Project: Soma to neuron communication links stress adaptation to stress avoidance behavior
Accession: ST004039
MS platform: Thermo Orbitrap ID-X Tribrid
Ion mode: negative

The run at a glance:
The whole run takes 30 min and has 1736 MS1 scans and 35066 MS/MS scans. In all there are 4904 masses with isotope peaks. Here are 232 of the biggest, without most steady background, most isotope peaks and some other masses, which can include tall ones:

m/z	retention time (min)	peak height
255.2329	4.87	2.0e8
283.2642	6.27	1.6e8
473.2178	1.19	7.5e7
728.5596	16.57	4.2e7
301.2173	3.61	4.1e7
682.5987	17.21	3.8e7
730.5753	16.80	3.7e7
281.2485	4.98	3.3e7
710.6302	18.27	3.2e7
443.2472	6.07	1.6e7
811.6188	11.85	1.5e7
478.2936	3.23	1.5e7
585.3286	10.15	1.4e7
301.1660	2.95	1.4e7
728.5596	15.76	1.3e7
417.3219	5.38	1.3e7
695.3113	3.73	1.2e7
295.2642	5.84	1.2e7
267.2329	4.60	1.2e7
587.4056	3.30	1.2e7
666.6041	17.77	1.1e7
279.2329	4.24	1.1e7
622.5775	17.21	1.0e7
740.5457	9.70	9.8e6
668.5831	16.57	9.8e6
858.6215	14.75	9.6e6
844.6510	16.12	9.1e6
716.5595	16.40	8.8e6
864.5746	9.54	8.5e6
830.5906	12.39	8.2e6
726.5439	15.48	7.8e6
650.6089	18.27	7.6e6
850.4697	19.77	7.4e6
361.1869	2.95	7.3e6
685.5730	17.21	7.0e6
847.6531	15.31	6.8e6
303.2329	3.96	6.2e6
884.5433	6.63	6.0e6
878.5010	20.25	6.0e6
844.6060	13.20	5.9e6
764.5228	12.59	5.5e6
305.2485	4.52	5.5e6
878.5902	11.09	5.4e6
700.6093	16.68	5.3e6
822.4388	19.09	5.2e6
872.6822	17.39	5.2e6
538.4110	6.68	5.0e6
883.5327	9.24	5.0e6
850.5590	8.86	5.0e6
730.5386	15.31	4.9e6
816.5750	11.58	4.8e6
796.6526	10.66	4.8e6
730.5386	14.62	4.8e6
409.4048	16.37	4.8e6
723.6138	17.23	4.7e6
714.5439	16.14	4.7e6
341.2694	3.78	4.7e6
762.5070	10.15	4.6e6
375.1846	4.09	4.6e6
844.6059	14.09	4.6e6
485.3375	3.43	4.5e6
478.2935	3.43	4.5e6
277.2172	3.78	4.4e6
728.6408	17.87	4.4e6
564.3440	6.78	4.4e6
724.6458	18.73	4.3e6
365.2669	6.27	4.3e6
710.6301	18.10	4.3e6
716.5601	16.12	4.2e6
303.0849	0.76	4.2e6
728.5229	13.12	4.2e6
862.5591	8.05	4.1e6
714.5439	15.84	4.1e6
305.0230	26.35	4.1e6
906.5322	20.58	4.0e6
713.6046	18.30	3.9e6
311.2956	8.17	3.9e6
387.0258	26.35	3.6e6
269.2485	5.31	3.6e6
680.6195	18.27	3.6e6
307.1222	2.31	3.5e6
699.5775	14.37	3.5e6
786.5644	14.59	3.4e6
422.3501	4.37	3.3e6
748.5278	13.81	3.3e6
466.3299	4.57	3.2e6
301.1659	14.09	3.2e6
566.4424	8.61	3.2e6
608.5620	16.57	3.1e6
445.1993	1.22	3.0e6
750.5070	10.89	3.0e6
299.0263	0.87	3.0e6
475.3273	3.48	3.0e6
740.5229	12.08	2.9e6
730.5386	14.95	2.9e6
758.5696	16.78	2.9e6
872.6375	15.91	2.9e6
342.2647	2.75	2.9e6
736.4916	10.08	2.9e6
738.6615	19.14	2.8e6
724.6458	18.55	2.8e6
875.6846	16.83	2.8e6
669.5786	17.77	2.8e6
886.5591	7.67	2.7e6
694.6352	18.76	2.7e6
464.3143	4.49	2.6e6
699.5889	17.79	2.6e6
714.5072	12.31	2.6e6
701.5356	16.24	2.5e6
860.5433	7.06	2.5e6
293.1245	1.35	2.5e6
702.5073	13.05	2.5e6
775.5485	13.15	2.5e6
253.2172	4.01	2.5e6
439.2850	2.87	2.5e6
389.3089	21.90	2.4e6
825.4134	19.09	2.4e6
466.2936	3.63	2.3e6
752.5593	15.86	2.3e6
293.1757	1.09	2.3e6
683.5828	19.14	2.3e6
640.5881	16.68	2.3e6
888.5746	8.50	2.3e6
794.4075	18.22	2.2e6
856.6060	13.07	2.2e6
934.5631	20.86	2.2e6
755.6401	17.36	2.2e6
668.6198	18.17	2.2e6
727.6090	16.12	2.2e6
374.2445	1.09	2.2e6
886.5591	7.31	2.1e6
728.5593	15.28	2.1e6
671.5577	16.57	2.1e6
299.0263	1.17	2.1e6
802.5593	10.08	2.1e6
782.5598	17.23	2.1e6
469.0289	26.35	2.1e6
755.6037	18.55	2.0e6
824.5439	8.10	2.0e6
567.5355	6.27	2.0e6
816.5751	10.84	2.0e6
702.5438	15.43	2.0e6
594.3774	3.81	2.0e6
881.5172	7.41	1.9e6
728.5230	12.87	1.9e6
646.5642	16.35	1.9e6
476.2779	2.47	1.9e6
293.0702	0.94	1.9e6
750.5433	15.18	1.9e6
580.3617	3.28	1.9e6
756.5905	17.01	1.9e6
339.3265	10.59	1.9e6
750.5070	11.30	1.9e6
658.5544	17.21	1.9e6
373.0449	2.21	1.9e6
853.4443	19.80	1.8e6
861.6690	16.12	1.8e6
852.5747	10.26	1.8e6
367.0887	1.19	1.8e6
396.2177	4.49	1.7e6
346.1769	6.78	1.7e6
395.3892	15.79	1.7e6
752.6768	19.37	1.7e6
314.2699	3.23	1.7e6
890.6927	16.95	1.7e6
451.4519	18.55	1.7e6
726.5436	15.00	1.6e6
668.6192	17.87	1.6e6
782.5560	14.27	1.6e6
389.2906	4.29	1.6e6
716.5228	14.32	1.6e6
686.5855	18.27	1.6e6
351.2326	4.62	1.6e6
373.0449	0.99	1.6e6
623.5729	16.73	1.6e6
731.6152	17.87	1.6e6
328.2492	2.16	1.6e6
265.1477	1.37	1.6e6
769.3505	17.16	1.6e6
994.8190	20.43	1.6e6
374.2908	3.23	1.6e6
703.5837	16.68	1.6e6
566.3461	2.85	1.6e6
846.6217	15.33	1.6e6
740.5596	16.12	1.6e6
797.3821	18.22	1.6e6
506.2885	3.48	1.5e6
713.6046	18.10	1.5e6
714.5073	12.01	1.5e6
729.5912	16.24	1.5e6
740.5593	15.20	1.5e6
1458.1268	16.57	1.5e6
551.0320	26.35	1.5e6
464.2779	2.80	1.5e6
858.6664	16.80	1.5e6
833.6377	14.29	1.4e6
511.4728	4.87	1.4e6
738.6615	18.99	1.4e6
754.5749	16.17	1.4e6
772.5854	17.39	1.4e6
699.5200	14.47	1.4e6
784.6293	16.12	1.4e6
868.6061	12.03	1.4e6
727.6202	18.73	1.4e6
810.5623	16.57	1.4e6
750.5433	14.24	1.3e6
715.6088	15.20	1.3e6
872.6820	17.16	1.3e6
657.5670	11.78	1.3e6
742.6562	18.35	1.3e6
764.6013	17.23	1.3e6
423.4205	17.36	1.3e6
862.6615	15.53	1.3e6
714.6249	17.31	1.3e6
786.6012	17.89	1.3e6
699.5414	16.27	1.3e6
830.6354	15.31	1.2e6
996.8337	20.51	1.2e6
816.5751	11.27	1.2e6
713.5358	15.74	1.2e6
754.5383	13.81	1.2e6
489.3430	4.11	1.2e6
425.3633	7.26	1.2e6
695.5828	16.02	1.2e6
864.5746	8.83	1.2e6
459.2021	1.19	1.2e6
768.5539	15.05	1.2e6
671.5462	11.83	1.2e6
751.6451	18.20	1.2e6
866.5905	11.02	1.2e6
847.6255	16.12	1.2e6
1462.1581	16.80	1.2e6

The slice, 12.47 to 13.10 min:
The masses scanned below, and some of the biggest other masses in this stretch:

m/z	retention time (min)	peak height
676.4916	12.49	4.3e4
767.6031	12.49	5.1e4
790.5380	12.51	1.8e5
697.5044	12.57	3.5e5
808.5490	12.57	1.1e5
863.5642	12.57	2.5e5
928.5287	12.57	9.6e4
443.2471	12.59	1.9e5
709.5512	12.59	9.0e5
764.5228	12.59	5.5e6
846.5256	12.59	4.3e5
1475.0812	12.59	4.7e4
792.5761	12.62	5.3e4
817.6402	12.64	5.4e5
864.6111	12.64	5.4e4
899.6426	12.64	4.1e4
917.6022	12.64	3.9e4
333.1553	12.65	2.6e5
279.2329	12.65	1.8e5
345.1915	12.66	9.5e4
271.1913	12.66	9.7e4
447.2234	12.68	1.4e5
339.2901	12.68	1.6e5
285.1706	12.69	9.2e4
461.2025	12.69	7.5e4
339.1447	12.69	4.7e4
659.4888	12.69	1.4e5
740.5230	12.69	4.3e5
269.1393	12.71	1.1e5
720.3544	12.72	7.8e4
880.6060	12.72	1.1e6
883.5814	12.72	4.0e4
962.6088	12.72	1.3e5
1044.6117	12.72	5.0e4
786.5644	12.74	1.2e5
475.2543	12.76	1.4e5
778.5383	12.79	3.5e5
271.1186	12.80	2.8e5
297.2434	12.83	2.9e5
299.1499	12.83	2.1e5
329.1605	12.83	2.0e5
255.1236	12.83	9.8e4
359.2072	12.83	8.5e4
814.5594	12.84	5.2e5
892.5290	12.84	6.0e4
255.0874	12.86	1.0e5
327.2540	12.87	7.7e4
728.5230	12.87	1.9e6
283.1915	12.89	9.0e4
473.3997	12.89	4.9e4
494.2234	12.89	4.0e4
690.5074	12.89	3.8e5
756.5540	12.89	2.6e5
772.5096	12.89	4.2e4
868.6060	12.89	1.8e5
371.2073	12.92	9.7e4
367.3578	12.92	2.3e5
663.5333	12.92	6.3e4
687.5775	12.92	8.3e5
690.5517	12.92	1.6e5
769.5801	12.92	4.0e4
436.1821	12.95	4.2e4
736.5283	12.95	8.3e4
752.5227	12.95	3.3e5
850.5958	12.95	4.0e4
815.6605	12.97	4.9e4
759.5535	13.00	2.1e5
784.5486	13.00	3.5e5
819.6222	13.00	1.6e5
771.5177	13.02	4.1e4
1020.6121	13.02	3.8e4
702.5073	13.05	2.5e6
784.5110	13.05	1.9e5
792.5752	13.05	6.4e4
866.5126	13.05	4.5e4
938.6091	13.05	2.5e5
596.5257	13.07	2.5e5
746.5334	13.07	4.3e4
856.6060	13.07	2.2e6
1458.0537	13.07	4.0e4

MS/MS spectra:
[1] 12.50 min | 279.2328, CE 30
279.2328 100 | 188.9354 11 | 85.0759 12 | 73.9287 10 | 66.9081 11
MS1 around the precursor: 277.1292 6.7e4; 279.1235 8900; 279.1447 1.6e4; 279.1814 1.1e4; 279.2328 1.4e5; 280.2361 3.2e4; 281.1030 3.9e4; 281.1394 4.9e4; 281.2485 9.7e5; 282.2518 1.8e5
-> Ion formula probably C18H31O2-. This scan alone may not settle the call.

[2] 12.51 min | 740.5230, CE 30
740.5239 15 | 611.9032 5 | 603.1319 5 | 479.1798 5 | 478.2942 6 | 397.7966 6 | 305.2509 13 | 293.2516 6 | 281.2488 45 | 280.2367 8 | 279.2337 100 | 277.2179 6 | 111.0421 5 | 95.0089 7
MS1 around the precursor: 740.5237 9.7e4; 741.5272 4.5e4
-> Ion C41H75NO8P-, likely [M-H]- of C41H76NO8P; structure open. Class: Glycerophospholipids. This scan alone may not settle the call.
Peak formulas, by exact mass:
  277.2179 C18H29O2-
  279.2337 C18H31O2-
  281.2488 C18H33O2-
  478.2942 C23H45NO7P-
  740.5239 C41H75NO8P- (precursor)

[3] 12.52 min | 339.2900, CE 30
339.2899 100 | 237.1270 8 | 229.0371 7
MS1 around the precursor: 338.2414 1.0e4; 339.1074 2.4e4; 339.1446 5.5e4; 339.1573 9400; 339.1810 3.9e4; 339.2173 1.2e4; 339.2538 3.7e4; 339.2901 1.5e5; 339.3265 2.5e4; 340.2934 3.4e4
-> Ion formula probably C21H39O3-. This scan alone may not settle the call. The spectrum may be mixed.

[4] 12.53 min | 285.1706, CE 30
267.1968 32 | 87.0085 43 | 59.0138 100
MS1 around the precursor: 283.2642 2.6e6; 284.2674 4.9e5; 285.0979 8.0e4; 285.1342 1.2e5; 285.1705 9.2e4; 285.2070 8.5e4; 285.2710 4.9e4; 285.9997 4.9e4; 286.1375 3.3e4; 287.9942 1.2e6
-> Ion formula probably C15H25O5-. The spectrum may be mixed.
Peak formulas, by exact mass:
  59.0138 C2H3O2-
  87.0085 C3H3O3-

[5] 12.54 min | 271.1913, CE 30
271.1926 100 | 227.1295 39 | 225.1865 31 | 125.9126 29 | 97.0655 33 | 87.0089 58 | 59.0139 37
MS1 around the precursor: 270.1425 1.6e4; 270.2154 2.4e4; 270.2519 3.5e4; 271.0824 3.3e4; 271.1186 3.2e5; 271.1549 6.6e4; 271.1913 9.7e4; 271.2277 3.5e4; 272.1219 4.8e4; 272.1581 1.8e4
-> Ion formula C15H27O4-; adduct and structure open.
Peak formulas, by exact mass:
  59.0139 C2H3O2-
  87.0089 C3H3O3-
  97.0655 C6H9O-
  225.1865 C14H25O2-
  227.1295 C12H19O4-
  271.1926 C15H27O4- (precursor)

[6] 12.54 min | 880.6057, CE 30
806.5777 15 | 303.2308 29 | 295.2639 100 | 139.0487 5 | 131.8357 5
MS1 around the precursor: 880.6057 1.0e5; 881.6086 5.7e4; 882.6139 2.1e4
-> Ion formula C49H87NO10P-; adduct and structure open.
Peak formulas, by exact mass:
  295.2639 C19H35O2-

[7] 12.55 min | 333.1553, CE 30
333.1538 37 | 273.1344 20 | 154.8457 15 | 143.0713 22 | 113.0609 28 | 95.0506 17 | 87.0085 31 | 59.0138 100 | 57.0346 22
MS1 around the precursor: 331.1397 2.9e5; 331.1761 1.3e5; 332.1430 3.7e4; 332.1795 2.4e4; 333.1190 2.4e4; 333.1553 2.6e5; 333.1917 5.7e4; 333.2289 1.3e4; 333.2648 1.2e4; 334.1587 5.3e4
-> Ion formula C15H25O8-; adduct and structure open.
Peak formulas, by exact mass:
  57.0346 C3H5O-
  59.0138 C2H3O2-
  87.0085 C3H3O3-
  95.0506 C6H7O-
  113.0609 C6H9O2-
  143.0713 C7H11O3-
  273.1344 C13H21O6-
  333.1538 C15H25O8- (precursor)

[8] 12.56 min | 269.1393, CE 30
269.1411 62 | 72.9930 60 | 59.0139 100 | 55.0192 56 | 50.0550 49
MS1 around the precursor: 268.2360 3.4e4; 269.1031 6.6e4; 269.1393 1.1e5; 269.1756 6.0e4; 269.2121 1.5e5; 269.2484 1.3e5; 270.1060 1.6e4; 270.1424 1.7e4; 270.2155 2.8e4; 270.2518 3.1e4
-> Ion formula C14H21O5-; adduct and structure open.
Peak formulas, by exact mass:
  55.0192 C3H3O-
  59.0139 C2H3O2-
  72.9930 C2HO3-
  269.1411 C14H21O5- (precursor)

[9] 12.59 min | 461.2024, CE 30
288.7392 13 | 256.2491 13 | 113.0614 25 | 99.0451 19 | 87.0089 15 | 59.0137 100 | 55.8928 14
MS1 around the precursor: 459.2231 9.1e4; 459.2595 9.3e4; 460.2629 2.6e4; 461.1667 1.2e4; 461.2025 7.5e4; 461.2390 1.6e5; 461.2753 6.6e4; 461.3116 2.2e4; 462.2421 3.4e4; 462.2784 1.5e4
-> Ion formula C21H33O11-; adduct and structure open.
Peak formulas, by exact mass:
  59.0137 C2H3O2-
  87.0089 C3H3O3-
  99.0451 C5H7O2-
  113.0614 C6H9O2-

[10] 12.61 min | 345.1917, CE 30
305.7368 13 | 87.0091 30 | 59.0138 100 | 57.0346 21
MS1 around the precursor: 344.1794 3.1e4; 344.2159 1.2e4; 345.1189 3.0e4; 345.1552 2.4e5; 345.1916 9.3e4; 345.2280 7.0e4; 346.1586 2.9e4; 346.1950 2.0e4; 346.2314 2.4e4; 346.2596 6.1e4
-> Ion formula C17H29O7-; adduct and structure open.
Peak formulas, by exact mass:
  57.0346 C3H5O-
  59.0138 C2H3O2-
  87.0091 C3H3O3-

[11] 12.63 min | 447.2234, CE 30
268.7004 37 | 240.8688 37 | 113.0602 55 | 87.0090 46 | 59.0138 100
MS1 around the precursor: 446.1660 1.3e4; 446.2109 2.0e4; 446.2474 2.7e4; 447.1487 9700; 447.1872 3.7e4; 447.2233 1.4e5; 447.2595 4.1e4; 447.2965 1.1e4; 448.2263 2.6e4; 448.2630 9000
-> Ion formula C21H35O10-; adduct and structure open.
Peak formulas, by exact mass:
  59.0138 C2H3O2-
  87.0090 C3H3O3-
  113.0602 C6H9O2-

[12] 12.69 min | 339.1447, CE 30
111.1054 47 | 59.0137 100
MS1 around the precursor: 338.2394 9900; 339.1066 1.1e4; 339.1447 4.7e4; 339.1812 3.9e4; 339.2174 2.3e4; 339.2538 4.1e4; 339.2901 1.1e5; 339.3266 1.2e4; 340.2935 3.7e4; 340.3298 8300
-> Ion formula C17H23O7-; adduct and structure open. This ion alone may not settle the call.
Peak formulas, by exact mass:
  59.0137 C2H3O2-

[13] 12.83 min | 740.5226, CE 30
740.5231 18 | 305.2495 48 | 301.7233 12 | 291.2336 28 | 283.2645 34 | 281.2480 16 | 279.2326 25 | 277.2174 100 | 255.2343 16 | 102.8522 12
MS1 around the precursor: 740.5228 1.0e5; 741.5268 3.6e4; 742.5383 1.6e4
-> Ion C41H75NO8P-, likely [M-H]- of C41H76NO8P; structure open.
Peak formulas, by exact mass:
  277.2174 C18H29O2-
  279.2326 C18H31O2-
  281.2480 C18H33O2-
  283.2645 C18H35O2-
  291.2336 C19H31O2-
  305.2495 C20H33O2-
  740.5231 C41H75NO8P- (precursor)

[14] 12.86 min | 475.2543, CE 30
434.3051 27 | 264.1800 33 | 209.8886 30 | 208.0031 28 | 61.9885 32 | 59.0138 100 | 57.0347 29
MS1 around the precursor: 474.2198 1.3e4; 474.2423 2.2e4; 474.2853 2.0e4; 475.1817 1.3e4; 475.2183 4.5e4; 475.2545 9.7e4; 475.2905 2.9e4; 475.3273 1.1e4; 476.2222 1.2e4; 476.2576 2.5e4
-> Ion formula probably C23H39O10-. This scan alone may not settle the call. The spectrum may be mixed.

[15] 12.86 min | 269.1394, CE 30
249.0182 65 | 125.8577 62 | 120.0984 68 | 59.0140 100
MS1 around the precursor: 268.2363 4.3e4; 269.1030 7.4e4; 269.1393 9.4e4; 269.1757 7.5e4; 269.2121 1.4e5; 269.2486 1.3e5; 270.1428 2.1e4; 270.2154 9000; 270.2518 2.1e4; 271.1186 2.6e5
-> Ion formula probably C14H21O5-. The spectrum may be mixed.

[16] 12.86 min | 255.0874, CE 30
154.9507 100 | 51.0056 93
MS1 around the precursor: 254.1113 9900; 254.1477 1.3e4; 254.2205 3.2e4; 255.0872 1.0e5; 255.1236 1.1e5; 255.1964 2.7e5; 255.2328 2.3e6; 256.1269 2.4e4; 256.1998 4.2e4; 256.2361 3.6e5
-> Ion formula probably C12H15O6-. This scan alone may not settle the call. The spectrum may be mixed.

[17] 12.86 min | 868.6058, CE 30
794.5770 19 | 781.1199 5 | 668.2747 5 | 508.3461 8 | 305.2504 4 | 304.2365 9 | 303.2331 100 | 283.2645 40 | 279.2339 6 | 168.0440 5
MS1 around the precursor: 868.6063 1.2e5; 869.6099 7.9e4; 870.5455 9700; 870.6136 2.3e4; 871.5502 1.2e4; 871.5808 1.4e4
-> Ion C48H87NO10P-, likely [M+CH3COO]- of C46H84NO8P; structure open.
Peak formulas, by exact mass:
  168.0440 C4H11NO4P-
  279.2339 C18H31O2-
  283.2645 C18H35O2-
  303.2331 C20H31O2-

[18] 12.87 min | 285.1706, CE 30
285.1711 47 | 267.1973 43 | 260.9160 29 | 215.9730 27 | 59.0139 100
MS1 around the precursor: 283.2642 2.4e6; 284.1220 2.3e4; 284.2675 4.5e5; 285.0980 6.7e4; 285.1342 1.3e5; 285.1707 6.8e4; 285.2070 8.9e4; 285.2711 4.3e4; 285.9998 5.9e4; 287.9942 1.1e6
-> Ion formula probably C15H25O5-. The spectrum may be mixed.
Peak formulas, by exact mass:
  59.0139 C2H3O2-
  285.1711 C15H25O5- (precursor)

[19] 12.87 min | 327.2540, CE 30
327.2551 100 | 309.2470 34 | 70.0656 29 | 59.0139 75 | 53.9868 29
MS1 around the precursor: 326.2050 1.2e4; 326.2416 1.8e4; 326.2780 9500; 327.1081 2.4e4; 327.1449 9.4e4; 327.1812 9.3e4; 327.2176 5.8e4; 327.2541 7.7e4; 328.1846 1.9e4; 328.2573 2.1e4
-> Ion formula C19H35O4-; adduct and structure open. The spectrum may be mixed.

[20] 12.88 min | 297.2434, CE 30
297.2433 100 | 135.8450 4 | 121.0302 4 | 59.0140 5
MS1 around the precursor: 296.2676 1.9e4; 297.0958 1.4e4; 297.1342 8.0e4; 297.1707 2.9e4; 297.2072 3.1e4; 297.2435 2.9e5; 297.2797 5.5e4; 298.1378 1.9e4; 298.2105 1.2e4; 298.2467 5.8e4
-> Ion formula C18H33O3-; adduct and structure open.

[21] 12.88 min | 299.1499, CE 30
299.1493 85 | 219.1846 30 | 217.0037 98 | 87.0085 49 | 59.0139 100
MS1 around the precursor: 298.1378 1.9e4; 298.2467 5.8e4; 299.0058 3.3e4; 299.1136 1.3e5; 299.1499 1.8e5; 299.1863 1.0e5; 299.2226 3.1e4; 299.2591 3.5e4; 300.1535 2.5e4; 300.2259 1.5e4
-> Ion formula C15H23O6-; adduct and structure open. This scan alone may not settle the call. The spectrum may be mixed.
Peak formulas, by exact mass:
  59.0139 C2H3O2-
  87.0085 C3H3O3-
  299.1493 C15H23O6- (precursor)

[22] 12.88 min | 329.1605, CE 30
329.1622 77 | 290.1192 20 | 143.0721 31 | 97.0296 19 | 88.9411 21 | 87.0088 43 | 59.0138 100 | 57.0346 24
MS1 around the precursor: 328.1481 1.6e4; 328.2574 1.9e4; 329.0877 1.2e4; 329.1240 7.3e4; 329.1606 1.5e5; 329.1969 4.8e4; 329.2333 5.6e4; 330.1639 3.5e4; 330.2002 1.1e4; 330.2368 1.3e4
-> Ion formula probably C16H25O7-. The spectrum may be mixed.
Peak formulas, by exact mass:
  57.0346 C3H5O-
  59.0138 C2H3O2-
  87.0088 C3H3O3-
  97.0296 C5H5O2-
  143.0721 C7H11O3-
  329.1622 C16H25O7- (precursor)

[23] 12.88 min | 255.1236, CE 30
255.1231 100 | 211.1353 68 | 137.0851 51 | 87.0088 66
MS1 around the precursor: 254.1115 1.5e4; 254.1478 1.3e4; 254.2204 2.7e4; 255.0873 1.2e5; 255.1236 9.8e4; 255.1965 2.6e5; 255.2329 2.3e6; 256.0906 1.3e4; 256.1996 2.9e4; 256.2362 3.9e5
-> Ion formula probably C13H19O5-. The spectrum may be mixed.

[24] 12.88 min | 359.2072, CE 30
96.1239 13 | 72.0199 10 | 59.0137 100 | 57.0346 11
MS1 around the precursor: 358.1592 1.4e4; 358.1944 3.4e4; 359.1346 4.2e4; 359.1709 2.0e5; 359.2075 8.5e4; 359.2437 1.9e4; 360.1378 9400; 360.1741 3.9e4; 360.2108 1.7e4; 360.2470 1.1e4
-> Ion formula probably C18H31O7-. The spectrum may be mixed.
Peak formulas, by exact mass:
  57.0346 C3H5O-
  59.0137 C2H3O2-

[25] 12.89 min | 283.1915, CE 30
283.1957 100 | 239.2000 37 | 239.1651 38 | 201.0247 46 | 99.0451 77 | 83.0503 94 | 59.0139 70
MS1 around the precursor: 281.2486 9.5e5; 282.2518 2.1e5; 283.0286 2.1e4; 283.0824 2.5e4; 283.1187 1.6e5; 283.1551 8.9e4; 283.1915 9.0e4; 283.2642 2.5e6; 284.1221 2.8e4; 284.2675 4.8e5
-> Ion formula C16H27O4-; adduct and structure open. This scan alone may not settle the call. The spectrum may be mixed.
Peak formulas, by exact mass:
  59.0139 C2H3O2-
  83.0503 C5H7O-
  99.0451 C5H7O2-
  239.1651 C14H23O3-

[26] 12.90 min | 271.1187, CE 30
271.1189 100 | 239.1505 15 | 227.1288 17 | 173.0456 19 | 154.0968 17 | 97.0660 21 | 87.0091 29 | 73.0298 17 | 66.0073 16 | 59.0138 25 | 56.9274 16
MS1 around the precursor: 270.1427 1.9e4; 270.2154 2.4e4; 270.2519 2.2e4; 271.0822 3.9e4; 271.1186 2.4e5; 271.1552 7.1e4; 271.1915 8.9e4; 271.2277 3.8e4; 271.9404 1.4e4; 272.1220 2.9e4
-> Ion formula probably C13H19O6-.
Peak formulas, by exact mass:
  59.0138 C2H3O2-
  73.0298 C3H5O2-
  87.0091 C3H3O3-
  97.0660 C6H9O-
  173.0456 C7H9O5-
  227.1288 C12H19O4-
  271.1189 C13H19O6- (precursor)

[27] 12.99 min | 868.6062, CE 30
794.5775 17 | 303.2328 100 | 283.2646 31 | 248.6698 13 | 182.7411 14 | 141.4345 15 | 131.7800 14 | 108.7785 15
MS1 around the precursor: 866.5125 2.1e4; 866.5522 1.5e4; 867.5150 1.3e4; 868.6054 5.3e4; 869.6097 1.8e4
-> Ion C48H87NO10P-, likely [M+CH3COO]- of C46H84NO8P; structure open. Class: Glycerophospholipids.
Peak formulas, by exact mass:
  283.2646 C18H35O2-
  303.2328 C20H31O2-

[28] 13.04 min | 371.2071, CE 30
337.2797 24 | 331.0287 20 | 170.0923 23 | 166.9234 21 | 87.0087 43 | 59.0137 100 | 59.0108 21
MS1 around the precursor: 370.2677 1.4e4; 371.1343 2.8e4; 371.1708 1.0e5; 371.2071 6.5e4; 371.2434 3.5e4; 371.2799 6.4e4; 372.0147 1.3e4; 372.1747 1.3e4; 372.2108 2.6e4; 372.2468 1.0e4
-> Ion formula probably C19H31O7-. The spectrum may be mixed.
Peak formulas, by exact mass:
  59.0137 C2H3O2-
  87.0087 C3H3O3-

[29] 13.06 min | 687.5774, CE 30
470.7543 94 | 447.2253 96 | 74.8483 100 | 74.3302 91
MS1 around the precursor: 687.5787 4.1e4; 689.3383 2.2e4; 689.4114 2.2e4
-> Ion formula probably C40H79O8-. This scan alone may not settle the call. Some main peaks are unassigned, so the spectrum may be mixed.

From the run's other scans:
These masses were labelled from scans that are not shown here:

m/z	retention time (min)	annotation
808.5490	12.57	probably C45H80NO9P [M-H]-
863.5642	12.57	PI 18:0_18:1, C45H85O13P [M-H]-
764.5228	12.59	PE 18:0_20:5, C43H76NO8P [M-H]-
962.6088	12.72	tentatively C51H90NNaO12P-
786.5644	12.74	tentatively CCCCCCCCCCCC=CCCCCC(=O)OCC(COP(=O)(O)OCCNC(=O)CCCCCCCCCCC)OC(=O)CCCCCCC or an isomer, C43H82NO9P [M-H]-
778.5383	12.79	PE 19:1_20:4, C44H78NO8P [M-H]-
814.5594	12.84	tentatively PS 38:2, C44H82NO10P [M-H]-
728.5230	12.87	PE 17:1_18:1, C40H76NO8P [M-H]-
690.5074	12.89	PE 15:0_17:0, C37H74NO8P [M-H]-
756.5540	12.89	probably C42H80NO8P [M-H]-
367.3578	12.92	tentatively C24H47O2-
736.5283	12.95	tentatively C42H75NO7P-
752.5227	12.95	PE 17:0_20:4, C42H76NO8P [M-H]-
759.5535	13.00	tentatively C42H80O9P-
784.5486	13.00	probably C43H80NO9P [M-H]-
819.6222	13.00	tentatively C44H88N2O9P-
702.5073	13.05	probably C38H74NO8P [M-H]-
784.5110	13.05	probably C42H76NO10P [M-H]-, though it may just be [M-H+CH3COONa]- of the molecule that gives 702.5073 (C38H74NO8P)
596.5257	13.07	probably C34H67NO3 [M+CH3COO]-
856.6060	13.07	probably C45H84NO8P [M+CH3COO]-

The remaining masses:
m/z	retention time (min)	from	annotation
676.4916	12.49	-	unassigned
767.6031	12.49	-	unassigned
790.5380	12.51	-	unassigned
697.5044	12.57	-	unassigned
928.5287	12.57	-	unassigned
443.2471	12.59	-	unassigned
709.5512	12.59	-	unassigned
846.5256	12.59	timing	probably [M-H+CH3COONa]- of the molecule that gives 764.5228 (PE 18:0_20:5)
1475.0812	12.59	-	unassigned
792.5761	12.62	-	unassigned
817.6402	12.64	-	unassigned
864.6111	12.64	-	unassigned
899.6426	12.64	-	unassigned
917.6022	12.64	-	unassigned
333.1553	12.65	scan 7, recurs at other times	C15H25O8- (perhaps background, or a peak's tail)
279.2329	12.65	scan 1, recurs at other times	tentatively C18H31O2- (perhaps background, or a peak's tail)
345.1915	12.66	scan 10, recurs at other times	C17H29O7- (perhaps background, or a peak's tail)
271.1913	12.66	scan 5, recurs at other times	C15H27O4- (perhaps background, or a peak's tail)
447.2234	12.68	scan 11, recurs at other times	C21H35O10- (perhaps background, or a peak's tail)
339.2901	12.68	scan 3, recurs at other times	tentatively C21H39O3- (the spectrum may be mixed) (perhaps background, or a peak's tail)
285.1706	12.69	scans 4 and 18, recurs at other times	tentatively C15H25O5- (the spectrum may be mixed) (perhaps background, or a peak's tail)
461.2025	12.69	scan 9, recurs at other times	C21H33O11- (perhaps background, or a peak's tail)
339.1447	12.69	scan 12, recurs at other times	probably C17H23O7- (perhaps background, or a peak's tail)
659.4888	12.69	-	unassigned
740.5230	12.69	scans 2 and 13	probably C41H76NO8P [M-H]-
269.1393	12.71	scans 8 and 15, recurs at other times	C14H21O5- (perhaps background, or a peak's tail)
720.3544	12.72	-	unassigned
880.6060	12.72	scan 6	C49H87NO10P-
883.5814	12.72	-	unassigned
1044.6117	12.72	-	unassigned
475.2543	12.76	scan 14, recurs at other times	tentatively C23H39O10- (the spectrum may be mixed) (perhaps background, or a peak's tail)
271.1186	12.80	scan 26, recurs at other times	tentatively C13H19O6- (perhaps background, or a peak's tail)
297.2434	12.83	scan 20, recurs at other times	probably C18H33O3- (perhaps background, or a peak's tail)
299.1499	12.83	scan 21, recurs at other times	probably C15H23O6- (the spectrum may be mixed) (perhaps background, or a peak's tail)
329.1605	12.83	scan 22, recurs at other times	tentatively C16H25O7- (the spectrum may be mixed) (perhaps background, or a peak's tail)
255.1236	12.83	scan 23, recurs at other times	tentatively C13H19O5- (the spectrum may be mixed) (perhaps background, or a peak's tail)
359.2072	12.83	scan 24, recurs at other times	tentatively C18H31O7- (the spectrum may be mixed) (perhaps background, or a peak's tail)
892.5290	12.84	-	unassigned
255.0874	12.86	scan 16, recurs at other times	tentatively C12H15O6- (the spectrum may be mixed) (perhaps background, or a peak's tail)
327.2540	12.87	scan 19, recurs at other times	probably C19H35O4- (the spectrum may be mixed) (perhaps background, or a peak's tail)
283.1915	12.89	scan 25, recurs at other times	probably C16H27O4- (the spectrum may be mixed) (perhaps background, or a peak's tail)
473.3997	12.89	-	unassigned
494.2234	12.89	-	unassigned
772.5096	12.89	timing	probably [M-H+CH3COONa]- of the molecule that gives 690.5074 (PE 15:0_17:0)
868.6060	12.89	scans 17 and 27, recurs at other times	probably C46H84NO8P [M+CH3COO]- (perhaps background, or a peak's tail)
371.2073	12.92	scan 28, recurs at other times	tentatively C19H31O7- (the spectrum may be mixed) (perhaps background, or a peak's tail)
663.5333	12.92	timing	probably [M+Cl]- of the molecule that gives 687.5775 (tentatively C38H76O6)
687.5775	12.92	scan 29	tentatively C40H79O8- (the spectrum may be mixed), which with 663.5333 and 690.5517 fits [M+CH3COO]- of C38H76O6
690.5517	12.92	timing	probably [M+NO3]- of the molecule that gives 687.5775 (tentatively C38H76O6)
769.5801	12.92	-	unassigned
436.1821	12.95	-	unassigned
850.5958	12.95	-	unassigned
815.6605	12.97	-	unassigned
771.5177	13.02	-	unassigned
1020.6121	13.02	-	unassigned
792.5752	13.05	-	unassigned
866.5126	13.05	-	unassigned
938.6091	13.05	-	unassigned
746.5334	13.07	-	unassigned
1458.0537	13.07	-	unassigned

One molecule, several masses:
- At 12.59 min, 2 masses probably come from one molecule, PE 18:0_20:5 (C43H76NO8P): 764.5228 [M-H]- and 846.5256 [M-H+CH3COONa]-.
- At 12.89 min, 2 masses probably come from one molecule, PE 15:0_17:0 (C37H74NO8P): 690.5074 [M-H]- and 772.5096 [M-H+CH3COONa]-.
- At 12.92 min, 3 masses probably come from one molecule, C38H76O6: 687.5775 [M+CH3COO]-, 663.5333 [M+Cl]- and 690.5517 [M+NO3]-.